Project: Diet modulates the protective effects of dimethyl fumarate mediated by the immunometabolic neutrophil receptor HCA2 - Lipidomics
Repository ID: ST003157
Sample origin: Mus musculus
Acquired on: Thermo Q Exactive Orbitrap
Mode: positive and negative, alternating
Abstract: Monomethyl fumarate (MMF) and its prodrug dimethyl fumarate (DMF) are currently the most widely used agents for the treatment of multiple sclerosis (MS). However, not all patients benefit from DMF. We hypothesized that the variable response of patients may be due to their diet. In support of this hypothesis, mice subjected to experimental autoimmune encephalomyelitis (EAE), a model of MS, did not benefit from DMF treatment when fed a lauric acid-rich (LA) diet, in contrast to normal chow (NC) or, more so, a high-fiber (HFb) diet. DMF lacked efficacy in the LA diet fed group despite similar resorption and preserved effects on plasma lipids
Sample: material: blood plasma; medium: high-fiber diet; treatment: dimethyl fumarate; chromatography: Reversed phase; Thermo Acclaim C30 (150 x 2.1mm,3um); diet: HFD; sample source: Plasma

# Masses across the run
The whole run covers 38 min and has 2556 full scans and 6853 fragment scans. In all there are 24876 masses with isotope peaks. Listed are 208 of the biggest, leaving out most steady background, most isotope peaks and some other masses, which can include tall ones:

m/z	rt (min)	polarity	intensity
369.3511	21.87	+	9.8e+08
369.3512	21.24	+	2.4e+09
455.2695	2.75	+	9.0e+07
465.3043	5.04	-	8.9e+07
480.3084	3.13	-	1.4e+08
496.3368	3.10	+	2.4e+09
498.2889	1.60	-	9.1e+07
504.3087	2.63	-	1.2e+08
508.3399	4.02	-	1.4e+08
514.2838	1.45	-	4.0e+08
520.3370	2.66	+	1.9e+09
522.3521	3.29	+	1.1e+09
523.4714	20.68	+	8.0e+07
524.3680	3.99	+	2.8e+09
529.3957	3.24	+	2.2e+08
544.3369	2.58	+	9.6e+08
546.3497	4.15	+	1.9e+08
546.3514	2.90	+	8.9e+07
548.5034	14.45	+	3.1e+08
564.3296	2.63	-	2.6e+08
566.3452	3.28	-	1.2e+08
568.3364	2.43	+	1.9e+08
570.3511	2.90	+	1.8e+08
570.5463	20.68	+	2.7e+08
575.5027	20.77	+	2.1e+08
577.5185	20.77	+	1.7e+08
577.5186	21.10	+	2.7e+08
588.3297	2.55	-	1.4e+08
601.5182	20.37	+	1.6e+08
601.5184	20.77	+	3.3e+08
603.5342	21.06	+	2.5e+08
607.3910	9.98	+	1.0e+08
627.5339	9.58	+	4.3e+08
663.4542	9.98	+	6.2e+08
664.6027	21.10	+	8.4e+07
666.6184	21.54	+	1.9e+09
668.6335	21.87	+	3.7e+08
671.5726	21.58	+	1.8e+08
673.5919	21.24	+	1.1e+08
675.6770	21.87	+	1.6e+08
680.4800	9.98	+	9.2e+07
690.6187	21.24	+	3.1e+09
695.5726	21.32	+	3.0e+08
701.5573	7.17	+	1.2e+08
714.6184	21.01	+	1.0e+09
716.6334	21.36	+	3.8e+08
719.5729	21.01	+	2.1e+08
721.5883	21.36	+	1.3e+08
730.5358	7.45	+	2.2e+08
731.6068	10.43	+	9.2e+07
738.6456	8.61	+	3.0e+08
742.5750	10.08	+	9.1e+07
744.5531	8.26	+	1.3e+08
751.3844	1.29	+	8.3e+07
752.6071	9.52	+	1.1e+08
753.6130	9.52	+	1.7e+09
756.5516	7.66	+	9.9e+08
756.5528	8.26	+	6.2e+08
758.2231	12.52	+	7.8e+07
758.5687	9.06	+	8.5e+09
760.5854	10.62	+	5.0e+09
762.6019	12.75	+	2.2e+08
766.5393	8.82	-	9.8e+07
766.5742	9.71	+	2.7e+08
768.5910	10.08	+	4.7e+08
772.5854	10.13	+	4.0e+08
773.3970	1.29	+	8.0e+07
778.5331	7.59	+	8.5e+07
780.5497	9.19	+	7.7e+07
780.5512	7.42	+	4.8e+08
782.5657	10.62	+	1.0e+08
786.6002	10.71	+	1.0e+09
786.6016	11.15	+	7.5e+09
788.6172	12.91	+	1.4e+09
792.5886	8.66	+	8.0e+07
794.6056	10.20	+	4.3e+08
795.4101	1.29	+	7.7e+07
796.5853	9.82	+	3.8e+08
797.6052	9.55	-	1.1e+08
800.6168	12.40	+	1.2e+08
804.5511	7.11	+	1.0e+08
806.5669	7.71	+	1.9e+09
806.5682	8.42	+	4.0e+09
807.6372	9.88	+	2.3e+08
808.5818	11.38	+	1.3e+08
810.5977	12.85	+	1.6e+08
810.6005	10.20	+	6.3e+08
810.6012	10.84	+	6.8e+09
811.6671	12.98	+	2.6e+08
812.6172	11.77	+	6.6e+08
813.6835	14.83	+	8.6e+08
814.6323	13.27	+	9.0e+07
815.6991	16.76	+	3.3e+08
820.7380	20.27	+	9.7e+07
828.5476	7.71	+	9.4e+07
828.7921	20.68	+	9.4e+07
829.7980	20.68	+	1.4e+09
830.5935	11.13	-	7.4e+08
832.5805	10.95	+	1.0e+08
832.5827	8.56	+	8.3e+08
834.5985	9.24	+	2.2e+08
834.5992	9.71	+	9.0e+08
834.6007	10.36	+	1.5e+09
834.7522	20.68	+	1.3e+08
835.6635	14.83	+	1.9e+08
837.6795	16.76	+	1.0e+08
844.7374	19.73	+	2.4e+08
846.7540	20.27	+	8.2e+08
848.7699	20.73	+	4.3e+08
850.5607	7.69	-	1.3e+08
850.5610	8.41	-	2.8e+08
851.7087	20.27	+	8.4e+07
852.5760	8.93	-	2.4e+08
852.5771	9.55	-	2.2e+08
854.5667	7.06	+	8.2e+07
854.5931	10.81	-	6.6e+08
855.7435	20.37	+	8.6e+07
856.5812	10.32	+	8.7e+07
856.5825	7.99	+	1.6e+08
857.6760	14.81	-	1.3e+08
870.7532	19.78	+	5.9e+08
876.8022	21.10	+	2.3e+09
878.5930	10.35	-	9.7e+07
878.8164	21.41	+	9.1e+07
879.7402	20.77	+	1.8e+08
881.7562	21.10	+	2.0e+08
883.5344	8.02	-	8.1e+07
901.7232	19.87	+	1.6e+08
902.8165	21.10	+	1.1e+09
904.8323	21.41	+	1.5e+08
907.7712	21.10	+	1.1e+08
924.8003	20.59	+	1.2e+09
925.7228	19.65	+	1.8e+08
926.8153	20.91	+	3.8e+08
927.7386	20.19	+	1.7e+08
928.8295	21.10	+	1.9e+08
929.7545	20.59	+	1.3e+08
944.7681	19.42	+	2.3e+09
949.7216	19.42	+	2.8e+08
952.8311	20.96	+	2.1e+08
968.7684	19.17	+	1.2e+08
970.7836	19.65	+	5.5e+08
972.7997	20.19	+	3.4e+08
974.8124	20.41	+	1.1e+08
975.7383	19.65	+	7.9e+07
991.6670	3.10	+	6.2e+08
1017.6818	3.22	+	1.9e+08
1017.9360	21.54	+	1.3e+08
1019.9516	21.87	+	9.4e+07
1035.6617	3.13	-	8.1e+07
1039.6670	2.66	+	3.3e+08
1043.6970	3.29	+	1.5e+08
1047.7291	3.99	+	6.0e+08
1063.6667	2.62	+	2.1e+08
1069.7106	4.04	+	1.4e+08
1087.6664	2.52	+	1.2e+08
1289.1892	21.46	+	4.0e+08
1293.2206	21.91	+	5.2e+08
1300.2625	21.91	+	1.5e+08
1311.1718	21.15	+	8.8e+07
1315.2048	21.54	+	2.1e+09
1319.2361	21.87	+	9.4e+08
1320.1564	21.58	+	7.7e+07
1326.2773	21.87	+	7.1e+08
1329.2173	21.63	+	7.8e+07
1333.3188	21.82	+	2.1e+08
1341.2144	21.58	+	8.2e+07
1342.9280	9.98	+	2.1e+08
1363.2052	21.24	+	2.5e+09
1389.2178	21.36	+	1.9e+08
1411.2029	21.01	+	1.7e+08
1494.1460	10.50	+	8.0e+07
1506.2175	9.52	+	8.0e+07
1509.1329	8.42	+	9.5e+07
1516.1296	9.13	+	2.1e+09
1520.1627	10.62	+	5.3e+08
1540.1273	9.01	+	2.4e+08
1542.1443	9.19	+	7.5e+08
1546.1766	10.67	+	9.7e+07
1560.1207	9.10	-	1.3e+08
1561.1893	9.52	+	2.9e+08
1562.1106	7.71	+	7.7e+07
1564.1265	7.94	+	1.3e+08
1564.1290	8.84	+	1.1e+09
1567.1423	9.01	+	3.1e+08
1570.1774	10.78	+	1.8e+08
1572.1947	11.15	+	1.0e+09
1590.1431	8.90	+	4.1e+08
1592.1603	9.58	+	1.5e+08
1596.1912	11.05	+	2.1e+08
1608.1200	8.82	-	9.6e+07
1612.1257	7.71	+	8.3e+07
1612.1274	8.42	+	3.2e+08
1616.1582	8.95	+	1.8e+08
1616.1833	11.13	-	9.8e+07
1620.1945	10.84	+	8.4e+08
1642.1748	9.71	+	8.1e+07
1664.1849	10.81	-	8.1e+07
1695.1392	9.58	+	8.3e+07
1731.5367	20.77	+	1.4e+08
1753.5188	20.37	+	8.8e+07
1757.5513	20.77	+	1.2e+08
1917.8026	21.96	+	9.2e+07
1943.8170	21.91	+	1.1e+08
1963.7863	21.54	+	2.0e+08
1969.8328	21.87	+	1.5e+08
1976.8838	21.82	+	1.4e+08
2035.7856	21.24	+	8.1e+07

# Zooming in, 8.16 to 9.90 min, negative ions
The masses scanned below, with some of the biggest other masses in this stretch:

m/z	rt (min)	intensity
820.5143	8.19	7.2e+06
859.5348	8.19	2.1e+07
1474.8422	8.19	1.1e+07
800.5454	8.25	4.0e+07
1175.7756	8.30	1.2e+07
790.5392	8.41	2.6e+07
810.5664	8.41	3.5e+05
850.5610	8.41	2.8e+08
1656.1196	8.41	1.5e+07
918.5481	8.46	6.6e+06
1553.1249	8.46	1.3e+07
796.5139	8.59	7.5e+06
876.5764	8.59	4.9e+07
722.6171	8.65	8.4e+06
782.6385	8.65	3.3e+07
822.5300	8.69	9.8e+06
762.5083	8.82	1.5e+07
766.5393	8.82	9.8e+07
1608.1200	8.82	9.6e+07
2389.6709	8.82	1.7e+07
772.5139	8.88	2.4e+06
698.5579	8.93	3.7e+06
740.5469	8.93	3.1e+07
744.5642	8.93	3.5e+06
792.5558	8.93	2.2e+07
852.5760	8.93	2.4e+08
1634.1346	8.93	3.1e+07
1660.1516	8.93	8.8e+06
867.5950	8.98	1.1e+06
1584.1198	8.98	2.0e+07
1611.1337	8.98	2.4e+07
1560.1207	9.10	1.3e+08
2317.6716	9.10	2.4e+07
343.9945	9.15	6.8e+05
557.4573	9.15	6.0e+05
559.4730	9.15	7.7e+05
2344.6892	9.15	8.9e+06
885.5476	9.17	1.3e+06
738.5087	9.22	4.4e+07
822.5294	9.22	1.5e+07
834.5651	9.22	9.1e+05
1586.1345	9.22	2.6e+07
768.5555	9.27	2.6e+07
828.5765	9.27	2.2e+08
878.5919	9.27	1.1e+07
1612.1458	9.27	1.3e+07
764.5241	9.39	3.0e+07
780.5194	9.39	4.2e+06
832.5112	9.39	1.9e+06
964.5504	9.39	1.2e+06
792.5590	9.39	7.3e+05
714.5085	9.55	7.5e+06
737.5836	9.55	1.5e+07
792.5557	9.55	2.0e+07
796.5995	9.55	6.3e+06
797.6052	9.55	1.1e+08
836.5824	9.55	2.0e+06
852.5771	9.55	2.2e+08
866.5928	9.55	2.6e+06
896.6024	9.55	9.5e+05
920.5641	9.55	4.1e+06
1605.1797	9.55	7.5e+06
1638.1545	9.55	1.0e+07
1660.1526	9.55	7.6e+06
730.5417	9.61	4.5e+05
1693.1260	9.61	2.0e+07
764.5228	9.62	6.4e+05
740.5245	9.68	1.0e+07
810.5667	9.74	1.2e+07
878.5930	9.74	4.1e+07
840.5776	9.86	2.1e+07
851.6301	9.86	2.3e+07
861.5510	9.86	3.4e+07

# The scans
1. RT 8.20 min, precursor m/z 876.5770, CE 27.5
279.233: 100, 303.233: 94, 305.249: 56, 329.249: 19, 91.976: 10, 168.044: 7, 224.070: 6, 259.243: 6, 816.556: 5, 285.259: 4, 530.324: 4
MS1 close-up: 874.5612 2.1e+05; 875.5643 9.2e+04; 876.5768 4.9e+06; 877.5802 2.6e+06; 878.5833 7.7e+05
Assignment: [M+HCOO]- of PC 40:7, C48H82NO8P (rule-based lipid annotation).
Peak formulas, by exact mass:
- 816.556 = C47H79NO8P- (C2H4O2 lost)
- 329.249 = C22H33O2-
- 305.249 = C20H33O2-
- 303.233 = C20H31O2-
- 279.233 = C18H31O2-
- 259.243 = C19H31-
- 224.070 = C7H15NO5P-
- 168.044 = C4H11NO4P-

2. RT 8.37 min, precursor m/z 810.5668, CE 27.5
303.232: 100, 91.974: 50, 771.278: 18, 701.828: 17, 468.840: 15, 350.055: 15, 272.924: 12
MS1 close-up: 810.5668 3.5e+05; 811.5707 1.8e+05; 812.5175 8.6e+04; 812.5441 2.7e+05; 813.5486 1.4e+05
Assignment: Ion formula probably C45H81NO9P-.

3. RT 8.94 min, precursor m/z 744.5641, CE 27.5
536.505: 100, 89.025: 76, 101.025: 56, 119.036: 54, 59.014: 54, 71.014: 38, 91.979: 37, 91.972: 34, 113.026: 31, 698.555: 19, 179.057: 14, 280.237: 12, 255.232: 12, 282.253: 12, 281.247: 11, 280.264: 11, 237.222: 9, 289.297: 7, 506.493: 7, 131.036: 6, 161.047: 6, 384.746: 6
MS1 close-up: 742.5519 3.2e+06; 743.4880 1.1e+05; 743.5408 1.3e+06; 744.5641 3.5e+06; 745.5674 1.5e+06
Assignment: Ion formula C41H78NO10-; adduct and structure open.
Peak formulas, by exact mass:
- 698.555 = C40H76NO8- (CH2O2 lost)
- 536.505 = C34H66NO3-
- 506.493 = C33H64NO2-
- 280.264 = C18H34NO-
- 255.232 = C16H31O2-
- 237.222 = C16H29O-
- 179.057 = C6H11O6-
- 161.047 = C6H9O5-
- 131.036 = C5H7O4-
- 119.036 = C4H7O4-
- 113.026 = C5H5O3-
- 101.025 = C4H5O3-
- 89.025 = C3H5O3-
- 71.014 = C3H3O2-
- 59.014 = C2H3O2-

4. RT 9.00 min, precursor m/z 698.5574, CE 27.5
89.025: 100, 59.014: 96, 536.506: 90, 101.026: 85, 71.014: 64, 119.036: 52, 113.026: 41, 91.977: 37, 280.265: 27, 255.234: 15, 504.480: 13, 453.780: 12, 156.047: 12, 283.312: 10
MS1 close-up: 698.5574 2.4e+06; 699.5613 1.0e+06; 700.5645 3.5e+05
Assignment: Ion formula C40H76NO8-; adduct and structure open. Class: Sphingolipids.
Peak formulas, by exact mass:
- 536.506 = C34H66NO3-
- 504.480 = C33H62NO2-
- 280.265 = C18H34NO-
- 255.234 = C16H31O2-
- 156.047 = C10H6NO-
- 119.036 = C4H7O4-
- 113.026 = C5H5O3-
- 101.026 = C4H5O3-
- 89.025 = C3H5O3-
- 71.014 = C3H3O2-
- 59.014 = C2H3O2-

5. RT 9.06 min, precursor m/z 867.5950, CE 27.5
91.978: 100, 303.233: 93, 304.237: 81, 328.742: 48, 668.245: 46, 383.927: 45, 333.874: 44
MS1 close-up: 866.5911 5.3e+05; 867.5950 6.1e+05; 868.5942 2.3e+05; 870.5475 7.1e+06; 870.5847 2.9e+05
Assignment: Ion formula C48H85NO10P-; adduct and structure open. What was isolated is the M+1 isotope of that ion.

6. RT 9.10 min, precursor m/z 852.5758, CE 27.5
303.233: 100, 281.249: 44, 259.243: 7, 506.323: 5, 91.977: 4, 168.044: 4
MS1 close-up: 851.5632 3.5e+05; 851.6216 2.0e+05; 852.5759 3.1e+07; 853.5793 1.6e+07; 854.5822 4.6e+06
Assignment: Ion formula C47H83NO10P-; adduct and structure open. Class: Glycerophospholipids.
Peak formulas, by exact mass:
- 506.323 = C25H49NO7P-
- 303.233 = C20H31O2-
- 281.249 = C18H33O2-
- 259.243 = C19H31-

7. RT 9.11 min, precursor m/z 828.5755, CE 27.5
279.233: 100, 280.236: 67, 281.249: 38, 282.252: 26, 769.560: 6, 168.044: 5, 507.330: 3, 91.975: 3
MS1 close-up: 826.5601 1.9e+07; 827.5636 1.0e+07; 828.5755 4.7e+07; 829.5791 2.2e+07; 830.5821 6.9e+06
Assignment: C45H83NO10P-; most likely C44H82NO8P as [M+HCOO]-. No structure assigned. Class: Glycerophospholipids.
Peak formulas, by exact mass:
- 281.249 = C18H33O2-
- 279.233 = C18H31O2-
- 168.044 = C4H11NO4P-

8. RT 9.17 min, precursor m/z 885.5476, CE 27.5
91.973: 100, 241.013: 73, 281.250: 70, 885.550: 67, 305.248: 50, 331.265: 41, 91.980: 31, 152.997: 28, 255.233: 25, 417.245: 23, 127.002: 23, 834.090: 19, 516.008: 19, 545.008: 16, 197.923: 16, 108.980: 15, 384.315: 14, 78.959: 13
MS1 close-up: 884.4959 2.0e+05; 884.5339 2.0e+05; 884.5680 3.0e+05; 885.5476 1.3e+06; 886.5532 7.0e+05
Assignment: Fragments are those of a phosphatidylinositol. Mass fits PI 38:4, C47H83O13P, as [M-H]-.
Peak formulas, by exact mass:
- 885.550 = C47H82O13P- precursor
- 331.265 = C22H35O2-
- 305.248 = C20H33O2-
- 281.250 = C18H33O2-
- 255.233 = C16H31O2-
- 241.013 = C6H10O8P-
- 152.997 = C3H6O5P-
- 78.959 = O3P-

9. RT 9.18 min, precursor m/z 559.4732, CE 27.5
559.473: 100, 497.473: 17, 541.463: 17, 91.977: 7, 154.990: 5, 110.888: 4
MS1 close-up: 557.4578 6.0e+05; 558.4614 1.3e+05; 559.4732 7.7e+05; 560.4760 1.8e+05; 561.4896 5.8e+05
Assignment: Tentatively the lipid FA 36:4;O2 (C36H64O4, [M-H]-).
Peak formulas, by exact mass:
- 559.473 = C36H63O4- precursor
- 541.463 = C36H61O3- (H2O lost)
- 497.473 = C35H61O- (CH2O3 lost)

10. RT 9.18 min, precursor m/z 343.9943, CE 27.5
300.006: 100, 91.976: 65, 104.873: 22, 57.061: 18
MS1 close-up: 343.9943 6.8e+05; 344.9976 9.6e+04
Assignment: Likely inorganic or metal-containing ion. A better scan would help confirm this.

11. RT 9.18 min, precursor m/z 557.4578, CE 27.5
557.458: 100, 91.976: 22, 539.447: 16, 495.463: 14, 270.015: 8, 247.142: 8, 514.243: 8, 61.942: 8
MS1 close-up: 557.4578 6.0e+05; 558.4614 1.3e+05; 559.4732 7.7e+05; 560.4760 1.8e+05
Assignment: C36H61O4-; most likely C36H62O4 as [M-H]-. No structure assigned.

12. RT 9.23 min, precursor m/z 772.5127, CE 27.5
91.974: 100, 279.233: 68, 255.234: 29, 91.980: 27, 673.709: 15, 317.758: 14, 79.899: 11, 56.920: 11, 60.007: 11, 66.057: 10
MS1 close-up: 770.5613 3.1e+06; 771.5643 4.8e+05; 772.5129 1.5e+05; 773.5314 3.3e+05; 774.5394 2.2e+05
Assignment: Ion formula probably C41H75NO10P-.

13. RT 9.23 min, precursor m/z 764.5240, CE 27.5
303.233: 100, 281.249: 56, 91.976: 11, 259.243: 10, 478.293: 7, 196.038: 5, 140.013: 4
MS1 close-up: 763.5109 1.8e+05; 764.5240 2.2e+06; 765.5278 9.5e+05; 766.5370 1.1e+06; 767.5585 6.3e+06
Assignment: [M-H]- of PE 18:1_20:4, C43H76NO8P (rule-based lipid annotation).
Peak formulas, by exact mass:
- 478.293 = C23H45NO7P-
- 303.233 = C20H31O2-
- 281.249 = C18H33O2-
- 259.243 = C19H31-
- 196.038 = C5H11NO5P-

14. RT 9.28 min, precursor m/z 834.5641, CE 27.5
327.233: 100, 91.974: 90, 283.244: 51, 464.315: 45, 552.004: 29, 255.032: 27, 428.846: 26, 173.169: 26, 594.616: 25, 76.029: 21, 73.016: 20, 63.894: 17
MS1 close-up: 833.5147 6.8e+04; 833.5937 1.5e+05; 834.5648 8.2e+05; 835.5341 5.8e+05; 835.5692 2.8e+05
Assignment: Probably PC O-38:7, C46H80NO7P, as [M+HCOO]-.
Peak formulas, by exact mass:
- 283.244 = C21H31-

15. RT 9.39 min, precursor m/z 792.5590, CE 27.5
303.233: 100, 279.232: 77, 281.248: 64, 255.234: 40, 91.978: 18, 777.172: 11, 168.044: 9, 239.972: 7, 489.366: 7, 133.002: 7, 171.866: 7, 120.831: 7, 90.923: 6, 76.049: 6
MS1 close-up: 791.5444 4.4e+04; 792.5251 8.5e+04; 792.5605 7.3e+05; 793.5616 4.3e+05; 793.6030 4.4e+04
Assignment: [M-H]- of C45H80NO8P; a weak lead is PE-NMe2(20:4(8Z,11Z,14Z,17Z)/18:1(11Z)), CCC=CCC=CCC=CCC=CCCCCCCC(=O)OCC(COP(=O)(O)OCCN(C)C)OC(=O)CCCCCCCCCC=CCCCCCC or something close to it. Class: Glycerophospholipids.
Structure candidates for C45H80NO8P [M-H]-, most likely first:
- PE-NMe2(20:4(8Z,11Z,14Z,17Z)/18:1(11Z)), CCC=CCC=CCC=CCC=CCCCCCCC(=O)OCC(COP(=O)(O)OCCN(C)C)OC(=O)CCCCCCCCCC=CCCCCCC 0.10
- PE-NMe2(18:1(11Z)/20:4(8Z,11Z,14Z,17Z)), CCC=CCC=CCC=CCC=CCCCCCCC(=O)OC(COC(=O)CCCCCCCCCC=CCCCCCC)COP(=O)(O)OCCN(C)C 0.08
- none of these 0.82
Peak formulas, by exact mass:
- 303.233 = C20H31O2-
- 281.248 = C18H33O2-
- 279.232 = C18H31O2-
- 255.234 = C16H31O2-
- 168.044 = C4H11NO4P-

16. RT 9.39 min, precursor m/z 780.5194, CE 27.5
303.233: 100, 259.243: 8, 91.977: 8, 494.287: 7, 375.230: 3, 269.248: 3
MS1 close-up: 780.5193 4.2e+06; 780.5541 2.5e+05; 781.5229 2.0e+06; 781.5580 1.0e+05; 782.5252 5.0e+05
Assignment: Ion formula probably C43H75NO9P-.
Structure candidates for C43H76NO9P [M-H]-, most likely first:
- CCCCCC=CCC=CCC=CCC=CCCCC(=O)OC(COC(C)=O)COP(=O)(O)OCCNC(=O)CCCCCCCCCCCCCCC 0.21
- CCCCCC=CCC=CCC=CCC=CCCCC(=O)OCC(COP(=O)(O)OCCNC(=O)CCCCCCCCCCCCCCC)OC(C)=O 0.08
- none of these 0.71
Peak formulas, by exact mass:
- 494.287 = C23H45NO8P-
- 303.233 = C20H31O2-
- 259.243 = C19H31-

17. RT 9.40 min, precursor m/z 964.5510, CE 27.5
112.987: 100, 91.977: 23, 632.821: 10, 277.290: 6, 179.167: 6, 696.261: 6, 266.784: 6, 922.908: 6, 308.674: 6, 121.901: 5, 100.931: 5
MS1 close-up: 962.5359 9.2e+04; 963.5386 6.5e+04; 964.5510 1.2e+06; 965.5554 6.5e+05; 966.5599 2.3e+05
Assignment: Ion formula probably C49H82F3NO12P-. Another ion of the same compound would help confirm this.
Peak formulas, by exact mass:
- 277.290 = C20H37-

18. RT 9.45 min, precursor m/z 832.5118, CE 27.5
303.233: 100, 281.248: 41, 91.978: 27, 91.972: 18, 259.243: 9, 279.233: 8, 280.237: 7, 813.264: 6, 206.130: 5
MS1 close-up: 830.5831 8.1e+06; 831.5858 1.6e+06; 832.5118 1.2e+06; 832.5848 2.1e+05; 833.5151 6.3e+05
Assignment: This mass peaks at the same time as that of scan 13, and together they fit one molecule, C43H76NO8P, as [M-H]- there and [M-H+HCOONa]- here. Tentatively the lipid PE 38:5 (C43H76NO8P, [M-H+HCOONa]-). Another ion of the same compound would help confirm this.

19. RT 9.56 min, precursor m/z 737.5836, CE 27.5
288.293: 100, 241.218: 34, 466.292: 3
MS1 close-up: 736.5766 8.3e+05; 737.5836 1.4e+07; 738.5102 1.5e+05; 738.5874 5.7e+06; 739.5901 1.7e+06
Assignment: Ranked ion formulas (unconfirmed): C39H82N2O8P- 0.25; C39H81N2O10- 0.08.

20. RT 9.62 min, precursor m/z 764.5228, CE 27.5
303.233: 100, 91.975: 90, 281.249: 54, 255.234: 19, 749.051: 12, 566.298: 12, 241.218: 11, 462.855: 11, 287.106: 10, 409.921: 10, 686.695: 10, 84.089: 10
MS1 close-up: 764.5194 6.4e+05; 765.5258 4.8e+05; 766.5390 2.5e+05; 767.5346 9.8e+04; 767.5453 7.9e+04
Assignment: C43H75NO8P-; most likely C43H76NO8P as [M-H]-. No structure assigned.
Peak formulas, by exact mass:
- 303.233 = C20H31O2-
- 287.106 = C13H20O5P-
- 281.249 = C18H33O2-
- 255.234 = C16H31O2-
- 241.218 = C15H29O2-

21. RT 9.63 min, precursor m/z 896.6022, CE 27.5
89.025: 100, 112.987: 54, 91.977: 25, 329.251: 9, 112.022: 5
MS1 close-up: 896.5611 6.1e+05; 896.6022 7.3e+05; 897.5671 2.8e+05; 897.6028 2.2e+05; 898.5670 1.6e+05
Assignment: Ion formula probably C49H87NO11P-. Another ion of the same compound would help confirm this.
Peak formulas, by exact mass:
- 329.251 = C22H33O2-
- 112.987 = C4HO4-
- 89.025 = C3H5O3-

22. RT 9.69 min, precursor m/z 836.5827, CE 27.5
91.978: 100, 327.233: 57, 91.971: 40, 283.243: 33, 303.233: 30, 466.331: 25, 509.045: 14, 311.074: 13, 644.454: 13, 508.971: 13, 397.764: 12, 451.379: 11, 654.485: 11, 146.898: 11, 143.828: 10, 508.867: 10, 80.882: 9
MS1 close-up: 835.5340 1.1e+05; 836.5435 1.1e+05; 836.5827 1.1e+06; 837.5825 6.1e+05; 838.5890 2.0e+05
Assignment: Ion formula C47H83NO9P-; adduct and structure open. Much of the strong signal is not assigned to this ion.

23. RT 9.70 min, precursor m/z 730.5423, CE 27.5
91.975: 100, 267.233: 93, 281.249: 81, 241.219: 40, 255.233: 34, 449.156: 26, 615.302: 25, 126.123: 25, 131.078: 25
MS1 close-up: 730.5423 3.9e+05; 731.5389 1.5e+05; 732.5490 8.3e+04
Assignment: C40H77NO8P-; most likely C40H78NO8P as [M-H]-. No structure assigned. Class: Glycerophospholipids.
Peak formulas, by exact mass:
- 281.249 = C18H33O2-
- 267.233 = C17H31O2-
- 255.233 = C16H31O2-
- 241.219 = C15H29O2-

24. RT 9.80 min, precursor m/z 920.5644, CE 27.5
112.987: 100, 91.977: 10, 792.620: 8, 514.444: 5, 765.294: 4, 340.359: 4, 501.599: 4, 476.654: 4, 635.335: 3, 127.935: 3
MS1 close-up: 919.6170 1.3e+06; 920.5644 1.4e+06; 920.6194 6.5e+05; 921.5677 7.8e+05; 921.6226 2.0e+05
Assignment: Tentatively the lipid PS 42:7 (C48H80NO10P, [M+CH3COO]-).
Peak formulas, by exact mass:
- 340.359 = C22H46NO-
- 112.987 = C4HO4-

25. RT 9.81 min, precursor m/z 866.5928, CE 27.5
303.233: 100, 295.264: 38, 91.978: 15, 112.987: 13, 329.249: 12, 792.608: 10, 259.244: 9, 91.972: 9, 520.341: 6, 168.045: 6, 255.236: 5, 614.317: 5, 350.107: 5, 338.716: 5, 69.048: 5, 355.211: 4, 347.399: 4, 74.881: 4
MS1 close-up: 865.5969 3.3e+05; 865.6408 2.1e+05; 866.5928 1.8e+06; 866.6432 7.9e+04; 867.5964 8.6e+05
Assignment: Ion formula probably C48H85NO10P-.
Peak formulas, by exact mass:
- 614.317 = C30H49NO10P-
- 520.341 = C26H51NO7P-
- 355.211 = C19H31O6-
- 350.107 = C20H16NO5-
- 329.249 = C22H33O2-
- 303.233 = C20H31O2-
- 295.264 = C19H35O2-
- 259.244 = C19H31-
- 255.236 = C16H31O2-
- 112.987 = C4HO4-

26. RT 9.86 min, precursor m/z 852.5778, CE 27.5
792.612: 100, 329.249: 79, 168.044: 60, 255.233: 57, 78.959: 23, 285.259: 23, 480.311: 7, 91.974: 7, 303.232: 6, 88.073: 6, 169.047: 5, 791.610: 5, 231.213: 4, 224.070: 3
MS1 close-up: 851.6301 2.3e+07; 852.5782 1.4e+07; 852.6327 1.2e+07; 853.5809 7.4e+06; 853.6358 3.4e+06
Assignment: Appears at about the same time as scan 25, and together they fit one molecule, C46H82NO8P, as [M+CH3COO]- there and [M+HCOO]- here. So this ion is probably C47H83NO10P-.
Peak formulas, by exact mass:
- 480.311 = C23H47NO7P-
- 329.249 = C22H33O2-
- 303.232 = C20H31O2-
- 285.259 = C21H33-
- 255.233 = C16H31O2-
- 231.213 = C17H27-
- 168.044 = C4H11NO4P-
- 78.959 = O3P-

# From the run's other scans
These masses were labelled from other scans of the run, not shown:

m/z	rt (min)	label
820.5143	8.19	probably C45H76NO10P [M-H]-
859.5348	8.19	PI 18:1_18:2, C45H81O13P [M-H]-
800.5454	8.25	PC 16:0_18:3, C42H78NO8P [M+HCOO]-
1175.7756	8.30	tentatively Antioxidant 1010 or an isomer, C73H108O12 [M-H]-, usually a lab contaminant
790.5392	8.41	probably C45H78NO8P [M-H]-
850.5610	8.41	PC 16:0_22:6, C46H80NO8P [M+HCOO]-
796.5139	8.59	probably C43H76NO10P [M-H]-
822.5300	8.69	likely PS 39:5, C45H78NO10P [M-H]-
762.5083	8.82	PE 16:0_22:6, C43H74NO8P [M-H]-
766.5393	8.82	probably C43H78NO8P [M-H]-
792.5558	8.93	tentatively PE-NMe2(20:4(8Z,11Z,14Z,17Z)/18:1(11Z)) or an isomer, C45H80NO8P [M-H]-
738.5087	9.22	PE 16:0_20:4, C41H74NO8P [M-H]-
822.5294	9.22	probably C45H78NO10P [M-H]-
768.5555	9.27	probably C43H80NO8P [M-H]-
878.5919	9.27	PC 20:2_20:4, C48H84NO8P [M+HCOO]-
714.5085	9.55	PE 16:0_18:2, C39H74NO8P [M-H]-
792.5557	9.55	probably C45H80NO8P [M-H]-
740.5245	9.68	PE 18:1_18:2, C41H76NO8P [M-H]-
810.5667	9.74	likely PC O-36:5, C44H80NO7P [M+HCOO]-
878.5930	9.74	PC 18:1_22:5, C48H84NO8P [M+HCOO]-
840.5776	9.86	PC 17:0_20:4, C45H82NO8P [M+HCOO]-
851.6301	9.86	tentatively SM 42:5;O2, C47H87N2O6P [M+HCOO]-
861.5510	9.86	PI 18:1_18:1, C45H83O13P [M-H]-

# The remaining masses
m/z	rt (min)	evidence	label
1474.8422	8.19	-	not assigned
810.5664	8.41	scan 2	tentatively C45H81NO9P-
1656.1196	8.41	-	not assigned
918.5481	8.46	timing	probably [M+HCOO+HCOONa]- of the molecule that gives 850.5610 (PC 16:0_22:6)
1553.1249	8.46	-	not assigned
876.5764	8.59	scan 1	PC 40:7, C48H82NO8P [M+HCOO]-
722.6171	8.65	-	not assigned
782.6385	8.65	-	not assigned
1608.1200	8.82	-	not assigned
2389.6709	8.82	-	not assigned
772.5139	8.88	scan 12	tentatively C41H75NO10P-
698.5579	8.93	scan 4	C40H76NO8-
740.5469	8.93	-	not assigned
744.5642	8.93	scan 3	C41H78NO10-
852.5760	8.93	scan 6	C47H83NO10P-
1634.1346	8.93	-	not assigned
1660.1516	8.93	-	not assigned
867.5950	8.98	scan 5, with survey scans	probably an isotope peak of 866.5911
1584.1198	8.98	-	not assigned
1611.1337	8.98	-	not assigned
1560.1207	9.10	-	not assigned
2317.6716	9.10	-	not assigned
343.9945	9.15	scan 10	probably an inorganic or metal-containing ion
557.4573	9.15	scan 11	probably C36H62O4 [M-H]-
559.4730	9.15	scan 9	tentatively FA 36:4;O2, C36H64O4 [M-H]-
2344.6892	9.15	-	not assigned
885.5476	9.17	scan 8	PI 38:4, C47H83O13P [M-H]-
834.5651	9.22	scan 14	likely PC O-38:7, C46H80NO7P [M+HCOO]-
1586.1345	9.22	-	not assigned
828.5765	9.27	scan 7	probably C44H82NO8P [M+HCOO]-
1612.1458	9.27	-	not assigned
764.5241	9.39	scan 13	PE 18:1_20:4, C43H76NO8P [M-H]-
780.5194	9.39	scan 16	tentatively C43H75NO9P-
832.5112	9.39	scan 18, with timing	probably [M-H+HCOONa]- of the molecule that gives 764.5241 (PE 18:1_20:4)
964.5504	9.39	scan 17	tentatively C49H82F3NO12P-
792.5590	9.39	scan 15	tentatively PE-NMe2(20:4(8Z,11Z,14Z,17Z)/18:1(11Z)) or an isomer, C45H80NO8P [M-H]-
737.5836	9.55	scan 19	not assigned
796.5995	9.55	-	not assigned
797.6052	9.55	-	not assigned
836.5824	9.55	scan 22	probably C47H83NO9P- (the spectrum may be mixed)
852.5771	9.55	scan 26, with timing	probably [M+HCOO]- of the molecule that gives 866.5928 (tentatively C46H82NO8P)
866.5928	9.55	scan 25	tentatively C48H85NO10P-, which with 852.5771 fits [M+CH3COO]- of C46H82NO8P
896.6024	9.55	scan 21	tentatively C49H87NO11P-
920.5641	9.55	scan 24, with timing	tentatively PS 42:7, C48H80NO10P [M+CH3COO]-, though it may just be [M+CF3COO]- of the molecule that gives 866.5928 (tentatively C46H82NO8P)
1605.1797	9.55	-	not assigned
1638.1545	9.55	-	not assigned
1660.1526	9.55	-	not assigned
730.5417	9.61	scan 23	probably C40H78NO8P [M-H]-
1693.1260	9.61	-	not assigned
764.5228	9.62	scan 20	probably C43H76NO8P [M-H]-

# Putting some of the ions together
- At 8.41 min, 2 masses probably come from one molecule, PC 16:0_22:6 (C46H80NO8P): 850.5610 [M+HCOO]- and 918.5481 [M+HCOO+HCOONa]-.
- At 9.39 min, 2 masses probably come from one molecule, PE 18:1_20:4 (C43H76NO8P): 764.5241 [M-H]- and 832.5112 [M-H+HCOONa]-.
- At 9.55 min, 2 masses probably come from one molecule, C46H82NO8P: 866.5928 [M+CH3COO]- and 852.5771 [M+HCOO]-.